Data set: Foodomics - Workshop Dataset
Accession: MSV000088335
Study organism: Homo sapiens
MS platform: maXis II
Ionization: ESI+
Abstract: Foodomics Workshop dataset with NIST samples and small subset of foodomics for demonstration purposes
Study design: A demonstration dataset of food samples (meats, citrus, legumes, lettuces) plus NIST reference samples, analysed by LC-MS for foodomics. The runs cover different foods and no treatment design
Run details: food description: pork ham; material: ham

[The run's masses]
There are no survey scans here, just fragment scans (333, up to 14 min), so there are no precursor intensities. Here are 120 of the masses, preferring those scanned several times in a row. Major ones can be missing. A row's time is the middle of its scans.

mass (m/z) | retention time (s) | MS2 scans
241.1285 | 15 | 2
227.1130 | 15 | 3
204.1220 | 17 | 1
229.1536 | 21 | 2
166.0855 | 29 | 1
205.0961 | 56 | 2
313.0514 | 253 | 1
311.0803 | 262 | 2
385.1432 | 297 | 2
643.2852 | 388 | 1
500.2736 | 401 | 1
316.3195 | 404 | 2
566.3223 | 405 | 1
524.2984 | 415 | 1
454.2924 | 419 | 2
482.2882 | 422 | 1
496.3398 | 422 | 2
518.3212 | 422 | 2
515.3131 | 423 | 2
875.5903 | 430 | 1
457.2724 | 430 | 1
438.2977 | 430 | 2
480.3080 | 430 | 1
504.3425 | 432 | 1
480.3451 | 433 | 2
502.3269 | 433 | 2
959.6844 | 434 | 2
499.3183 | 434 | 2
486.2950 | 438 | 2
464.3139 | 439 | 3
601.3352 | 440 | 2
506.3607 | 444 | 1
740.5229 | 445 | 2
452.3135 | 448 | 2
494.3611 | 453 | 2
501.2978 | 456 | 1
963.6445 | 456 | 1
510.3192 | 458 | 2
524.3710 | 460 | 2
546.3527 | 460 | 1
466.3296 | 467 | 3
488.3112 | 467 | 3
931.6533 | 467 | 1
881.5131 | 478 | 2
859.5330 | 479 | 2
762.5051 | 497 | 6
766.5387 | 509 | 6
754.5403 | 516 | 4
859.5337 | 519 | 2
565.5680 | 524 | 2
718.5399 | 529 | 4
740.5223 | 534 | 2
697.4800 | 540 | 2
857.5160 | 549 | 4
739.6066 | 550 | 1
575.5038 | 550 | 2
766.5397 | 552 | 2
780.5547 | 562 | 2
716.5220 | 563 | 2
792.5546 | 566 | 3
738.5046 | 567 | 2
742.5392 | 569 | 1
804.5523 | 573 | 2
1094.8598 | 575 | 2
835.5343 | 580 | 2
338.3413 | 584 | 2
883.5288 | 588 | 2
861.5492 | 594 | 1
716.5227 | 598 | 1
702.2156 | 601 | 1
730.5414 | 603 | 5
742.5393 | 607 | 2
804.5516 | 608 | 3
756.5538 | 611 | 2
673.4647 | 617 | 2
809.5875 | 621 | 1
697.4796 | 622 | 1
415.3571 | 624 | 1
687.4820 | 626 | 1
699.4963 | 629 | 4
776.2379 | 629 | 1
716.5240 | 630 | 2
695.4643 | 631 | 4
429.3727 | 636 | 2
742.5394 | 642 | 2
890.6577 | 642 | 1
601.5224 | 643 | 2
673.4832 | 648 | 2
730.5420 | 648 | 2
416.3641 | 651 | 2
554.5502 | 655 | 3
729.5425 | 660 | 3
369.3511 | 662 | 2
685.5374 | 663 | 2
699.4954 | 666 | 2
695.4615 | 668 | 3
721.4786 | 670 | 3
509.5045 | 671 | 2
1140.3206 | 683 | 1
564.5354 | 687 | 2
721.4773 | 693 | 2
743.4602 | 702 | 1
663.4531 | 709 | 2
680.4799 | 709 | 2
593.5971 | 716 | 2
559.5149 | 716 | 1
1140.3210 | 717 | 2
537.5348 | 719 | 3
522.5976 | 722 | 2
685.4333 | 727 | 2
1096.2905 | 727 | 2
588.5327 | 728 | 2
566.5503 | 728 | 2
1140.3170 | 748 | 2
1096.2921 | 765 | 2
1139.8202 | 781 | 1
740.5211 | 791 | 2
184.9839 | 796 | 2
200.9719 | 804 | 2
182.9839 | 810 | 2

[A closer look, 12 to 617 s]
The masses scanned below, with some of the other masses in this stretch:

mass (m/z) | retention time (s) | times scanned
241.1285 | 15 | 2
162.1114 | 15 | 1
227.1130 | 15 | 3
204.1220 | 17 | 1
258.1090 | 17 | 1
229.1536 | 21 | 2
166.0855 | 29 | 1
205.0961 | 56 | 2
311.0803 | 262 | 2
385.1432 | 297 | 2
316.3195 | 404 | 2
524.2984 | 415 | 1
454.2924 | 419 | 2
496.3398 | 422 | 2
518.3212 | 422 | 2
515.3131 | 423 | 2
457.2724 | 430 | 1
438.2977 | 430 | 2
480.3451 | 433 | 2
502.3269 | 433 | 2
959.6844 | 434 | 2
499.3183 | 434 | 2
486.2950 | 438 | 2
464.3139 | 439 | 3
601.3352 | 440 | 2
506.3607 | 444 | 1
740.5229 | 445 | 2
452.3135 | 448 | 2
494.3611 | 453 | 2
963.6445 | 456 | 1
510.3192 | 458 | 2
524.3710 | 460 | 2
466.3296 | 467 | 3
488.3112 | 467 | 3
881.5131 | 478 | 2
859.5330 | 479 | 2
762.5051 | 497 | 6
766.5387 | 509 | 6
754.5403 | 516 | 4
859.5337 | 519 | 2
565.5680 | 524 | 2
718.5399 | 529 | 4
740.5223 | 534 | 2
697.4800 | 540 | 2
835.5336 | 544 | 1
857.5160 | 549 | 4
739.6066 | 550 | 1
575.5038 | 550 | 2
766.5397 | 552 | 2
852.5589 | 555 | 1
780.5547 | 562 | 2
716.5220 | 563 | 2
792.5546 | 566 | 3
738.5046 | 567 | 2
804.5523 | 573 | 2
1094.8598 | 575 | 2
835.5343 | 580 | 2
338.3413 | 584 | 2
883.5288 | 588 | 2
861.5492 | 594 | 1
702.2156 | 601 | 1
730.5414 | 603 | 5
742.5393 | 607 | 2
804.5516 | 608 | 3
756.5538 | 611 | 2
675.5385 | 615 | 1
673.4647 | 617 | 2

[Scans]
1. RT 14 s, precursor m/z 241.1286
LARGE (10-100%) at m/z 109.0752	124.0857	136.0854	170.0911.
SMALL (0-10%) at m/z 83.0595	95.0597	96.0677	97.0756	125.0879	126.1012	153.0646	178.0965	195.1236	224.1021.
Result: Ion C10H17N4O3+, likely [M+H]+ of C10H16N4O3; structure open.
Fragment ions:
178.0965 C9H12N3O+ loss of CH5NO2
170.0911 C7H12N3O2+ loss of C3H5NO
153.0646 C7H9N2O2+ loss of C3H8N2O
136.0854 C7H10N3+ loss of C3H7NO3
126.1012 C6H12N3+ loss of C4H5NO3
124.0857 C6H10N3+ loss of C4H7NO3
109.0752 C6H9N2+ loss of C4H8N2O3
95.0597 C5H7N2+ loss of C5H10N2O3
Structure candidates for C10H16N4O3 [M+H]+, most likely first:
0.11 Balenine, Cn1cnc(CC(NC(=O)CCN)C(=O)O)c1
0.10 Anserine, Cn1cncc1CC(NC(=O)CCN)C(=O)O
0.05 2-(3-aminopropanoylamino)-3-(4H-imidazol-4-yl)butanoic acid, CC(C1C=NC=N1)C(NC(=O)CCN)C(=O)O
0.74 none of these

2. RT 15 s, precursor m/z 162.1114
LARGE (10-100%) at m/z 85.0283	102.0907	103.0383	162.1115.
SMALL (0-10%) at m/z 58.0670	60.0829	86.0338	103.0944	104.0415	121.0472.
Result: Composition C7H16NO3+; not identified further.
Fragment ions:
162.1115 C7H16NO3+ precursor
103.0383 C4H7O3+ loss of C3H9N
102.0907 C5H12NO+ loss of C2H4O2
85.0283 C4H5O2+

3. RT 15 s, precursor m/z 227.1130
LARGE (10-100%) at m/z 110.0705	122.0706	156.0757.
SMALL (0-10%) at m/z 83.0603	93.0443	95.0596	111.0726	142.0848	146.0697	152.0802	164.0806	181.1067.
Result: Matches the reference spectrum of Carnosine. Formula C9H14N4O3, ion [M+H]+, structure NCCC(O)=NC(Cc1cnc[nH]1)C(=O)O. Compound class: Organic acids and derivatives / Peptidomimetics.
Fragment ions:
181.1067 C8H13N4O+ loss of CH2O2
164.0806 C8H10N3O+ loss of CH5NO2
156.0757 C6H10N3O2+ loss of C3H5NO
152.0802 C7H10N3O+ loss of C2H5NO2
146.0697 C8H8N3+
122.0706 C6H8N3+ loss of C3H7NO3
110.0705 C5H8N3+ histidine immonium
95.0596 C5H7N2+ loss of C4H8N2O3
93.0443 C5H5N2+ loss of C4H10N2O3
83.0603 C4H7N2+ loss of C5H8N2O3

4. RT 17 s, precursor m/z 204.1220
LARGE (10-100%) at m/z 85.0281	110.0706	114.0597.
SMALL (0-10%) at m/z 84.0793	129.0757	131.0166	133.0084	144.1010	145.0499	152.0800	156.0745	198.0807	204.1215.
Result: Tentative composition C9H18NO4+.
Fragment ions:
204.1215 C9H18NO4+ precursor
144.1010 C7H14NO2+ loss of C2H4O2
85.0281 C4H5O2+ loss of C5H13NO2
84.0793 C5H10N+ loss of C4H8O4

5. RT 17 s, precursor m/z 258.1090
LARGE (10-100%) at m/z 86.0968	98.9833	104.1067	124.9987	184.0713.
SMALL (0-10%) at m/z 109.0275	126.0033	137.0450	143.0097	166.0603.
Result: [M+H]+ of Glycero-3-phosphocholine (C8H20NO6P); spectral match. C[N+](C)(C)CCOP(=O)([O-])OCC(O)CO.
Fragment ions:
184.0713 C5H15NO4P+ phosphocholine head group
124.9987 C2H6O4P+ loss of C6H15NO2
104.1067 C5H14NO+ choline
98.9833 H4O4P+ loss of C8H17NO2
86.0968 C5H12N+ loss of C3H9O6P

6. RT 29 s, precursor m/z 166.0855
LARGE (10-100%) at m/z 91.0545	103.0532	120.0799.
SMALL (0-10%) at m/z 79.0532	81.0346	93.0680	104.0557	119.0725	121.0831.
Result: Putatively Phenylalanine (C9H11NO2, [M+H]+): NC(Cc1ccccc1)C(=O)O. Compound class: Organic acids and derivatives > Carboxylic acids and derivatives.
Fragment ions:
120.0799 C8H10N+ phenylalanine immonium
103.0532 C8H7+ loss of CH5NO2
91.0545 C7H7+ benzyl/tropylium
79.0532 C6H7+ loss of C3H5NO2

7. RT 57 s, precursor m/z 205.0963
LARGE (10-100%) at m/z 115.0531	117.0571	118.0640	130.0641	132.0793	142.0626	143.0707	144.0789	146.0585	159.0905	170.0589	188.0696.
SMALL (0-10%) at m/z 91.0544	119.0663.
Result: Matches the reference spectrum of Tryptophan. Formula C11H12N2O2, ion [M+H]+, structure NC(Cc1c[nH]c2ccccc12)C(=O)O. Stereochemistry is not determined. Belongs to Organoheterocyclic compounds / Indoles and derivatives.
Fragment ions:
188.0696 C11H10NO2+ loss of NH3
170.0589 C11H8NO+ loss of H2O + NH3
159.0905 C10H11N2+ tryptophan immonium
146.0585 C9H8NO+ loss of C2H5NO
144.0789 C10H10N+ loss of CH3NO2
132.0793 C9H10N+ loss of C2H3NO2
130.0641 C9H8N+ indolylmethyl (quinolinium)
118.0640 C8H8N+ loss of C3H5NO2
117.0571 C8H7N+•
115.0531 C9H7+ loss of C2H6N2O2
91.0544 C7H7+ loss of C4H6N2O2

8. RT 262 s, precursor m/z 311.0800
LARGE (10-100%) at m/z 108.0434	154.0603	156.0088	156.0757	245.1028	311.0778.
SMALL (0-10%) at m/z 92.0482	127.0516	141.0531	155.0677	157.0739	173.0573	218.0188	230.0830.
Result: [M+H]+, C12H14N4O4S, COc1cc(NS(=O)(=O)c2ccc(N)cc2)nc(OC)n1, Sulfadimethoxine [level 2] Ambiguous: Sulfadoxine (COc1ncnc(NS(=O)(=O)c2ccc(N)cc2)c1OC) fits too.
Fragment ions:
311.0778 C12H15N4O4S+ precursor
245.1028 C12H13N4O2+ loss of H2O2S
156.0757 C6H10N3O2+ loss of C6H5NO2S
156.0088 C4H4N4OS+•
154.0603 C6H8N3O2+ loss of C6H7NO2S
108.0434 C6H6NO+
92.0482 C6H6N+

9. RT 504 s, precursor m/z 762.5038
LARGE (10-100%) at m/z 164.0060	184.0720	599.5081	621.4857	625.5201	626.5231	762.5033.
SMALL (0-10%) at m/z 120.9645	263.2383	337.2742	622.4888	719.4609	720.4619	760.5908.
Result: Tentative composition C41H74NNaO8P+. Class: Glycerophospholipids.
Fragment ions:
762.5033 C41H74NNaO8P+ precursor
719.4609 C39H69NaO8P+ loss of C2H5N
621.4857 C37H68NO4P+•
164.0060 C6H5NaO4+•

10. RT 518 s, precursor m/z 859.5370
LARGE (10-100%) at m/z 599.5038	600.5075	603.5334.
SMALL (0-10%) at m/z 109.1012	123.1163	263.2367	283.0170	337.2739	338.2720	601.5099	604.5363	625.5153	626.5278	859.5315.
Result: Composition C45H80O13P+; not identified further.

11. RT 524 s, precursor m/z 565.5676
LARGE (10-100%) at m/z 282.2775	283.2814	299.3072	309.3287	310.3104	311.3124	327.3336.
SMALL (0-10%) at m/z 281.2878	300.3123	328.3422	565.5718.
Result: Tentative composition C36H73N2O2+. The call may need more than this one scan.

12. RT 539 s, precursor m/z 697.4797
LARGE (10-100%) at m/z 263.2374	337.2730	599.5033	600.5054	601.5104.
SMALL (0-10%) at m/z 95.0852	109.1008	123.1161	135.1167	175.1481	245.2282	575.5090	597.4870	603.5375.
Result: Tentative composition C39H70O8P+. A better scan would help confirm this.

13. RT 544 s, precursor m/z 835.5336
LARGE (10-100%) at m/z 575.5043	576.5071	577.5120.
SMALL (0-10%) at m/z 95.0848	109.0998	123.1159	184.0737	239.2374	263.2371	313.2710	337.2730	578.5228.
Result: Composition C43H80O13P+; not identified further.

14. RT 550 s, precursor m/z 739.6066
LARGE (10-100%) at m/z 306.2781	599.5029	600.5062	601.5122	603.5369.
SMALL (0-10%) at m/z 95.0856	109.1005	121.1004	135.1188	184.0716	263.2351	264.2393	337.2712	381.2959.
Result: Composition C42H84NaO8+; not identified further. A better scan would help confirm this.

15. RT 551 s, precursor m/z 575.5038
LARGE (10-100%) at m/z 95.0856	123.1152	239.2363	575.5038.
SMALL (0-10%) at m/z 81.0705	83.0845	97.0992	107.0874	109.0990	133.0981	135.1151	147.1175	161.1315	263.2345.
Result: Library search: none. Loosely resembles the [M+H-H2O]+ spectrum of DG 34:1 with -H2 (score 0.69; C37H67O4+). Formula candidates: C37H67O4+, score 0.75. Top candidate: [M+H]+ of C37H66O4. Assuming C37H67O4+: assigned ions: 263.2345 C18H31O+, 239.2363 C16H31O+, 161.1315 C12H17+, 135.1151 C10H15+, 123.1152 C9H15+, 95.0856 C7H11+, 83.0845 C6H11+.

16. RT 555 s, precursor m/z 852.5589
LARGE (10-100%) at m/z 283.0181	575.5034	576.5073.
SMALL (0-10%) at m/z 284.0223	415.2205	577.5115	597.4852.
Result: Tentative composition C43H83NO13P+.
Fragment ions:
575.5034 C40H65NO+•
283.0181 C8H12O9P+

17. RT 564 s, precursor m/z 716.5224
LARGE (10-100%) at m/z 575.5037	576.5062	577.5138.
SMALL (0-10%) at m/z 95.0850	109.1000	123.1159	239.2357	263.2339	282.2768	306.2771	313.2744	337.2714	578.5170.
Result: PE 34:2, C39H74NO8P, [M+H]+; phosphatidylethanolamine by its class-specific fragments. Only the total of carbons and double bonds is known.
Fragment ions:
577.5138 C37H69O4+ loss of C2H6NO4P
306.2771 C20H36NO+
239.2357 C16H31O+

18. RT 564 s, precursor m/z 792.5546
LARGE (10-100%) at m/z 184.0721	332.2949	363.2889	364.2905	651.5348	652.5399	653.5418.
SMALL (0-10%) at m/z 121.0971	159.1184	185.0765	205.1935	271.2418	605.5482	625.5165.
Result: Composition C45H79NO8P+; not identified further. Class: Glycerophospholipids.
Fragment ions:
652.5399 C39H75NO4P+ loss of C6H4O4
625.5165 C41H69O4+ loss of C4H10NO4P
605.5482 C39H73O4+ loss of C6H6NO4P
205.1935 C15H25+
184.0721 C5H15NO4P+

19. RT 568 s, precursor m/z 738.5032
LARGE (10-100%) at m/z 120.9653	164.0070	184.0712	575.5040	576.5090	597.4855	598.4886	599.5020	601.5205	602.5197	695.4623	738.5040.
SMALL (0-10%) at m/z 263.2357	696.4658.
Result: Elutes with scan 17, and together they fit one molecule, C39H74NO8P, as [M+H]+ there and [M+Na]+ here. The ion is then C39H74NNaO8P+.

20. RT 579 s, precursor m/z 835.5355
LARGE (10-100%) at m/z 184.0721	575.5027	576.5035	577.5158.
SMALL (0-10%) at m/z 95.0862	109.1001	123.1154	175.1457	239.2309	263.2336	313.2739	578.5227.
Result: Ion C43H80O13P+, likely [M+H]+ of C43H79O13P; structure open. Class: Glycerophospholipids.
Fragment ions:
577.5158 C37H69O4+
575.5027 C37H67O4+

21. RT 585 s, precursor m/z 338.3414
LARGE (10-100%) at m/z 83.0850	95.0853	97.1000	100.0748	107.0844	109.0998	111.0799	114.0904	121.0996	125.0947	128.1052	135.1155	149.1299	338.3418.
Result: [M+H]+ of FA 22:1 amide, C22H43NO; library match, given at the level the spectrum supports.
Fragment ions:
338.3418 C22H44NO+ precursor
135.1155 C10H15+
128.1052 C7H14NO+
125.0947 C8H13O+
121.0996 C9H13+
114.0904 C6H12NO+
111.0799 C7H11O+
109.0998 C8H13+
107.0844 C8H11+
100.0748 C5H10NO+
97.1000 C7H13+
95.0853 C7H11+
83.0850 C6H11+

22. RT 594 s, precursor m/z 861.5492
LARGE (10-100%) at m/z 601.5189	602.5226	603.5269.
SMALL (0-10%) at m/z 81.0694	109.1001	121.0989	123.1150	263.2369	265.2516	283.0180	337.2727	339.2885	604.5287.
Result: Tentative composition C45H82O13P+.

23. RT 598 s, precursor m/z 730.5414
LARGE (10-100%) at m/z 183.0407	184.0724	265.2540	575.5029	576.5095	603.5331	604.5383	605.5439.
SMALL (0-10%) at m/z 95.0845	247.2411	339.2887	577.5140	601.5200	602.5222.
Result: Lipid: PC 32:2 (C40H76NO8P, [M+H]+). Sum composition; the individual chains are not resolved.
Fragment ions:
603.5331 C39H71O4+ loss of CH6NO4P
602.5222 C35H73NO4P+ loss of C5H4O4
576.5095 C33H71NO4P+ loss of C7H6O4
339.2887 C21H39O3+
247.2411 C18H31+
184.0724 C5H15NO4P+
183.0407 C5H12O5P+
95.0845 C7H11+

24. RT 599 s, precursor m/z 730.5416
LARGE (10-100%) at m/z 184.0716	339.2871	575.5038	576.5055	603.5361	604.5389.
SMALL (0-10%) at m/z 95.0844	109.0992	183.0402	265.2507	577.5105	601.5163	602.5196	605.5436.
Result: Lipid: PC 32:2 (C40H76NO8P, [M+H]+). Sum composition; the individual chains are not resolved.
Fragment ions:
602.5196 C35H73NO4P+ loss of C5H4O4
601.5163 C39H69O4+
339.2871 C21H39O3+
265.2507 C18H33O+
184.0716 C5H15NO4P+
183.0402 C5H12O5P+
95.0844 C7H11+

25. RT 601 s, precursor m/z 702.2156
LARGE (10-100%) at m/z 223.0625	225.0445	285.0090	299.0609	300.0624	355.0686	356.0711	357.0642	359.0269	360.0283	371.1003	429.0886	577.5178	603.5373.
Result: Reads as siloxane background ion.

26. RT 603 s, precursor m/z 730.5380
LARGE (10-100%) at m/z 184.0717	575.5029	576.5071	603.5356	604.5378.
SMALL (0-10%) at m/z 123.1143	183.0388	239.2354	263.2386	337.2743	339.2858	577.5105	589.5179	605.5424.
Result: Tentative composition C40H77NO8P+. A better scan would help confirm this.
Fragment ions:
339.2858 C21H39O3+
239.2354 C16H31O+
184.0717 C5H15NO4P+

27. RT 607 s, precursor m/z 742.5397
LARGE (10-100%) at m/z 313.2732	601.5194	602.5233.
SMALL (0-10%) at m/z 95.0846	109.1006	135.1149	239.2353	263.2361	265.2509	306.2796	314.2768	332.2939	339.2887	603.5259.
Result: Fragments are those of a phosphatidylethanolamine. Mass fits PE 36:3, C41H76NO8P, as [M+H]+.
Fragment ions:
313.2732 C19H37O3+

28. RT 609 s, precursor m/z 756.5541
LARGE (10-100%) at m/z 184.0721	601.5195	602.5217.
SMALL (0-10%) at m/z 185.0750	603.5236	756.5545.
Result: Lipid: PC 34:3 (C42H78NO8P, [M+H]+). Only the total of carbons and double bonds is known.
Fragment ions:
756.5545 C42H79NO8P+ precursor
184.0721 C5H15NO4P+

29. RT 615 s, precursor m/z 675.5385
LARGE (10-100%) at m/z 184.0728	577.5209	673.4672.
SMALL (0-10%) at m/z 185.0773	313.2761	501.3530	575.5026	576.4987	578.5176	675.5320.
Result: Probably SM 32:1;O2, C37H75N2O6P, as [M+H]+.
Fragment ions:
675.5320 C37H76N2O6P+ precursor
184.0728 C5H15NO4P+

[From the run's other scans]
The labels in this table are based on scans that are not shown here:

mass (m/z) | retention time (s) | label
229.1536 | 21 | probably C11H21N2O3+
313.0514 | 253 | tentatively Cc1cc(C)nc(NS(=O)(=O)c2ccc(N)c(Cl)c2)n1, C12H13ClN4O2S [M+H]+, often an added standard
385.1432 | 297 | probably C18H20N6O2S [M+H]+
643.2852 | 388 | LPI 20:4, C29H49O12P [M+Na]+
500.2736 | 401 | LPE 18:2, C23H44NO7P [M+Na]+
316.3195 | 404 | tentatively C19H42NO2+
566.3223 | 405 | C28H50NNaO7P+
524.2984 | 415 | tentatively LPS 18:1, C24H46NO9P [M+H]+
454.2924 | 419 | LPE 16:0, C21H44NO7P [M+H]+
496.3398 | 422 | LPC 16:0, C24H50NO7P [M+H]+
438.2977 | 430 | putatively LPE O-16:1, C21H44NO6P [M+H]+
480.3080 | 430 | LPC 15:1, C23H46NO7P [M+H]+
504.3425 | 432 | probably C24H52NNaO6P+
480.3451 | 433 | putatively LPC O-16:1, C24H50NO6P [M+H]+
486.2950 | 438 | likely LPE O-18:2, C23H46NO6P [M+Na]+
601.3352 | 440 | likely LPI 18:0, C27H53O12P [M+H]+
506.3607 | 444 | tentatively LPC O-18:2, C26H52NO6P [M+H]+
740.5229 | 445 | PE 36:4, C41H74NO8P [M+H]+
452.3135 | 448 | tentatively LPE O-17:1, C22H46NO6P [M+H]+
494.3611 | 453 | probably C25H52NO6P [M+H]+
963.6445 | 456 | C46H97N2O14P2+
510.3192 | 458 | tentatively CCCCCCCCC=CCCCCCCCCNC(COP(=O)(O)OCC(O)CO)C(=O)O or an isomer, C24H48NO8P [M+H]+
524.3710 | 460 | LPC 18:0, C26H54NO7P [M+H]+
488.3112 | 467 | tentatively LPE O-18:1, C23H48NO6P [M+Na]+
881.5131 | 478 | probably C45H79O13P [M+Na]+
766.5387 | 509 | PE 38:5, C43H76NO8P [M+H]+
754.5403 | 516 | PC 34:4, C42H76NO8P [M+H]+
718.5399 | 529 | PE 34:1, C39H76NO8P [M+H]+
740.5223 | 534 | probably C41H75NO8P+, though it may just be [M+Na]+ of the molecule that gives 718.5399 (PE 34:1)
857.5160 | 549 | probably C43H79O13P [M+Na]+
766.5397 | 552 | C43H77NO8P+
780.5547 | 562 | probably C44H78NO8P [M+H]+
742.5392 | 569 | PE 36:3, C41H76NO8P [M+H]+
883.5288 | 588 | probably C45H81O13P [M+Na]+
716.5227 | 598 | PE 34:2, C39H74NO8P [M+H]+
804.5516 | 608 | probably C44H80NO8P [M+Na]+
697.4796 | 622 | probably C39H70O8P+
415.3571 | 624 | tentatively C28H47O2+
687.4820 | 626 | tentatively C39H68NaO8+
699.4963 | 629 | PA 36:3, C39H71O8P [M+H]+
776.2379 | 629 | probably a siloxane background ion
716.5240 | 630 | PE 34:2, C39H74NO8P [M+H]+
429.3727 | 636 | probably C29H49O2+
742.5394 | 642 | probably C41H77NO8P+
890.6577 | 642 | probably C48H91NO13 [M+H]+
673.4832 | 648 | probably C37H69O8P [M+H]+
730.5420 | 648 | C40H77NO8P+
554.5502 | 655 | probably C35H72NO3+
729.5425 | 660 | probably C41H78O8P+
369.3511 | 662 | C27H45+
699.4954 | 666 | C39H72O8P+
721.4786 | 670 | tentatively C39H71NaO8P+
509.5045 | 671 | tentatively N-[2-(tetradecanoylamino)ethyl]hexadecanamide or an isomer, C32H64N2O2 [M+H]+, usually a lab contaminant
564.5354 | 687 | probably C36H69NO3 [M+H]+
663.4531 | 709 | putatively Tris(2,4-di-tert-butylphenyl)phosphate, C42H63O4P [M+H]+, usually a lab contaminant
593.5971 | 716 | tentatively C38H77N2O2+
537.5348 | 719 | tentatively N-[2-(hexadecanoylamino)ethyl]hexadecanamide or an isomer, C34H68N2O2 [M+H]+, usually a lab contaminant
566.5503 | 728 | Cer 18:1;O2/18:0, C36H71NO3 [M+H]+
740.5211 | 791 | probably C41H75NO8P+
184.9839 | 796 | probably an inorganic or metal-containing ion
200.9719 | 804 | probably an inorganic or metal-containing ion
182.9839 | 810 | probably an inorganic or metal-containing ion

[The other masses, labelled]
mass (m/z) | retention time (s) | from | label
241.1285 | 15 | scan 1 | probably C10H16N4O3 [M+H]+
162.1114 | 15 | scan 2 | C7H16NO3+
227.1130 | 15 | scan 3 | putatively Carnosine, C9H14N4O3 [M+H]+
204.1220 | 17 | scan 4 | tentatively C9H18NO4+
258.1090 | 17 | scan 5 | putatively Glycero-3-phosphocholine, C8H20NO6P [M+H]+
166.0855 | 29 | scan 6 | putatively Phenylalanine, C9H11NO2 [M+H]+
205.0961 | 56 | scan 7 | putatively Tryptophan, C11H12N2O2 [M+H]+
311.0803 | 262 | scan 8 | putatively Sulfadimethoxine or an isomer, C12H14N4O4S [M+H]+, often an added standard
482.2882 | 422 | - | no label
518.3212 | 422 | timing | probably [M+Na]+ of the molecule that gives 496.3398 (LPC 16:0)
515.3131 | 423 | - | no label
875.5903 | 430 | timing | probably [2M+H]+ of the molecule that gives 438.2977 (putatively LPE O-16:1)
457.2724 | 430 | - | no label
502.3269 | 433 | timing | probably [M+Na]+ of the molecule that gives 480.3451 (putatively LPC O-16:1)
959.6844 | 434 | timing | probably [2M+H]+ of the molecule that gives 480.3451 (putatively LPC O-16:1)
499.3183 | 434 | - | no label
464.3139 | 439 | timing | probably [M+H]+ of the molecule that gives 486.2950 (likely LPE O-18:2)
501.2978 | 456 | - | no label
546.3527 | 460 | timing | probably [M+Na]+ of the molecule that gives 524.3710 (LPC 18:0)
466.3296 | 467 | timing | probably [M+H]+ of the molecule that gives 488.3112 (tentatively LPE O-18:1)
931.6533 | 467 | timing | probably [2M+H]+ of the molecule that gives 488.3112 (tentatively LPE O-18:1)
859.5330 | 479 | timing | probably [M+H]+ of the molecule that gives 881.5131 (C45H79O13P)
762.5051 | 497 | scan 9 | tentatively C41H74NNaO8P+
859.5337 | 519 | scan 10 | probably C45H80O13P+
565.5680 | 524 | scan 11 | tentatively C36H73N2O2+
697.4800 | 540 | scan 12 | tentatively C39H70O8P+
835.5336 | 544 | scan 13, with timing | probably [M+H]+ of the molecule that gives 857.5160 (C43H79O13P)
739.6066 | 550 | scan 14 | probably C42H84NaO8+
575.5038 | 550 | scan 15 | no label
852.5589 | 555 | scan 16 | tentatively C43H83NO13P+
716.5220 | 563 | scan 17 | PE 34:2, C39H74NO8P [M+H]+
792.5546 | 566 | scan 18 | C45H79NO8P+
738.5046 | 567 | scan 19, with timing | probably [M+Na]+ of the molecule that gives 716.5220 (PE 34:2)
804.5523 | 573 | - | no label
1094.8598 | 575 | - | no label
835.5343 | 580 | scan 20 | probably C43H79O13P [M+H]+
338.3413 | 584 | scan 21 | putatively FA 22:1 amide, C22H43NO [M+H]+, usually a lab contaminant
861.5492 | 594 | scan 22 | tentatively C45H82O13P+
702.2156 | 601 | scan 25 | probably a siloxane background ion
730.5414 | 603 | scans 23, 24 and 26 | PC 32:2, C40H76NO8P [M+H]+
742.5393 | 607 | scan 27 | PE 36:3, C41H76NO8P [M+H]+
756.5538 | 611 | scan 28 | PC 34:3, C42H78NO8P [M+H]+
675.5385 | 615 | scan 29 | likely SM 32:1;O2, C37H75N2O6P [M+H]+
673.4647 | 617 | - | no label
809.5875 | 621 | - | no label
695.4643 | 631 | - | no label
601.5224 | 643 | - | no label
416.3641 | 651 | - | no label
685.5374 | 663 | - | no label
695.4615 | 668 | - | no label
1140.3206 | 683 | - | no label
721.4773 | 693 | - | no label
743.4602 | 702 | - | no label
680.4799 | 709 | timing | probably [M+NH4]+ of the molecule that gives 663.4531 (putatively Tris(2,4-di-tert-butylphenyl)phosphate), usually a lab contaminant
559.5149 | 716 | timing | probably [M+Na]+ of the molecule that gives 537.5348 (tentatively N-[2-(hexadecanoylamino)ethyl]hexadecanamide or an isomer), usually a lab contaminant
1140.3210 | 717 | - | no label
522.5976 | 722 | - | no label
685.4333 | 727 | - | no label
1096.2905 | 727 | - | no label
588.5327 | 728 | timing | probably [M+Na]+ of the molecule that gives 566.5503 (Cer 18:1;O2/18:0)
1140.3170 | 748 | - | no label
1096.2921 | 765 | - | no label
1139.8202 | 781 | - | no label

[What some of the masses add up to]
- At 422 s, 2 masses probably come from one molecule, LPC 16:0 (C24H50NO7P): 496.3398 [M+H]+ and 518.3212 [M+Na]+.
- At 430 s, 2 masses probably come from one molecule, putatively LPE O-16:1 (C21H44NO6P): 438.2977 [M+H]+ and 875.5903 [2M+H]+.
- At 433 s, 3 masses probably come from one molecule, putatively LPC O-16:1 (C24H50NO6P): 480.3451 [M+H]+, 502.3269 [M+Na]+ and 959.6844 [2M+H]+.
- At 438 s, 2 masses probably come from one molecule, likely LPE O-18:2 (C23H46NO6P): 486.2950 [M+Na]+ and 464.3139 [M+H]+.
- At 460 s, 2 masses probably come from one molecule, LPC 18:0 (C26H54NO7P): 524.3710 [M+H]+ and 546.3527 [M+Na]+.
- At 467 s, 3 masses probably come from one molecule, tentatively LPE O-18:1 (C23H48NO6P): 488.3112 [M+Na]+, 466.3296 [M+H]+ and 931.6533 [2M+H]+.
- At 478 s, 2 masses probably come from one molecule, C45H79O13P: 881.5131 [M+Na]+ and 859.5330 [M+H]+.
- At 549 s, 2 masses probably come from one molecule, C43H79O13P: 857.5160 [M+Na]+ and 835.5336 [M+H]+.
- At 563 s, 2 masses probably come from one molecule, PE 34:2 (C39H74NO8P): 716.5220 [M+H]+ and 738.5046 [M+Na]+.
- At 709 s, 2 masses probably come from one molecule, putatively Tris(2,4-di-tert-butylphenyl)phosphate (C42H63O4P), usually a lab contaminant: 663.4531 [M+H]+ and 680.4799 [M+NH4]+.
- At 719 s, 2 masses probably come from one molecule, tentatively N-[2-(hexadecanoylamino)ethyl]hexadecanamide or an isomer (C34H68N2O2), usually a lab contaminant: 537.5348 [M+H]+ and 559.5149 [M+Na]+.
- At 728 s, 2 masses probably come from one molecule, Cer 18:1;O2/18:0 (C36H71NO3): 566.5503 [M+H]+ and 588.5327 [M+Na]+.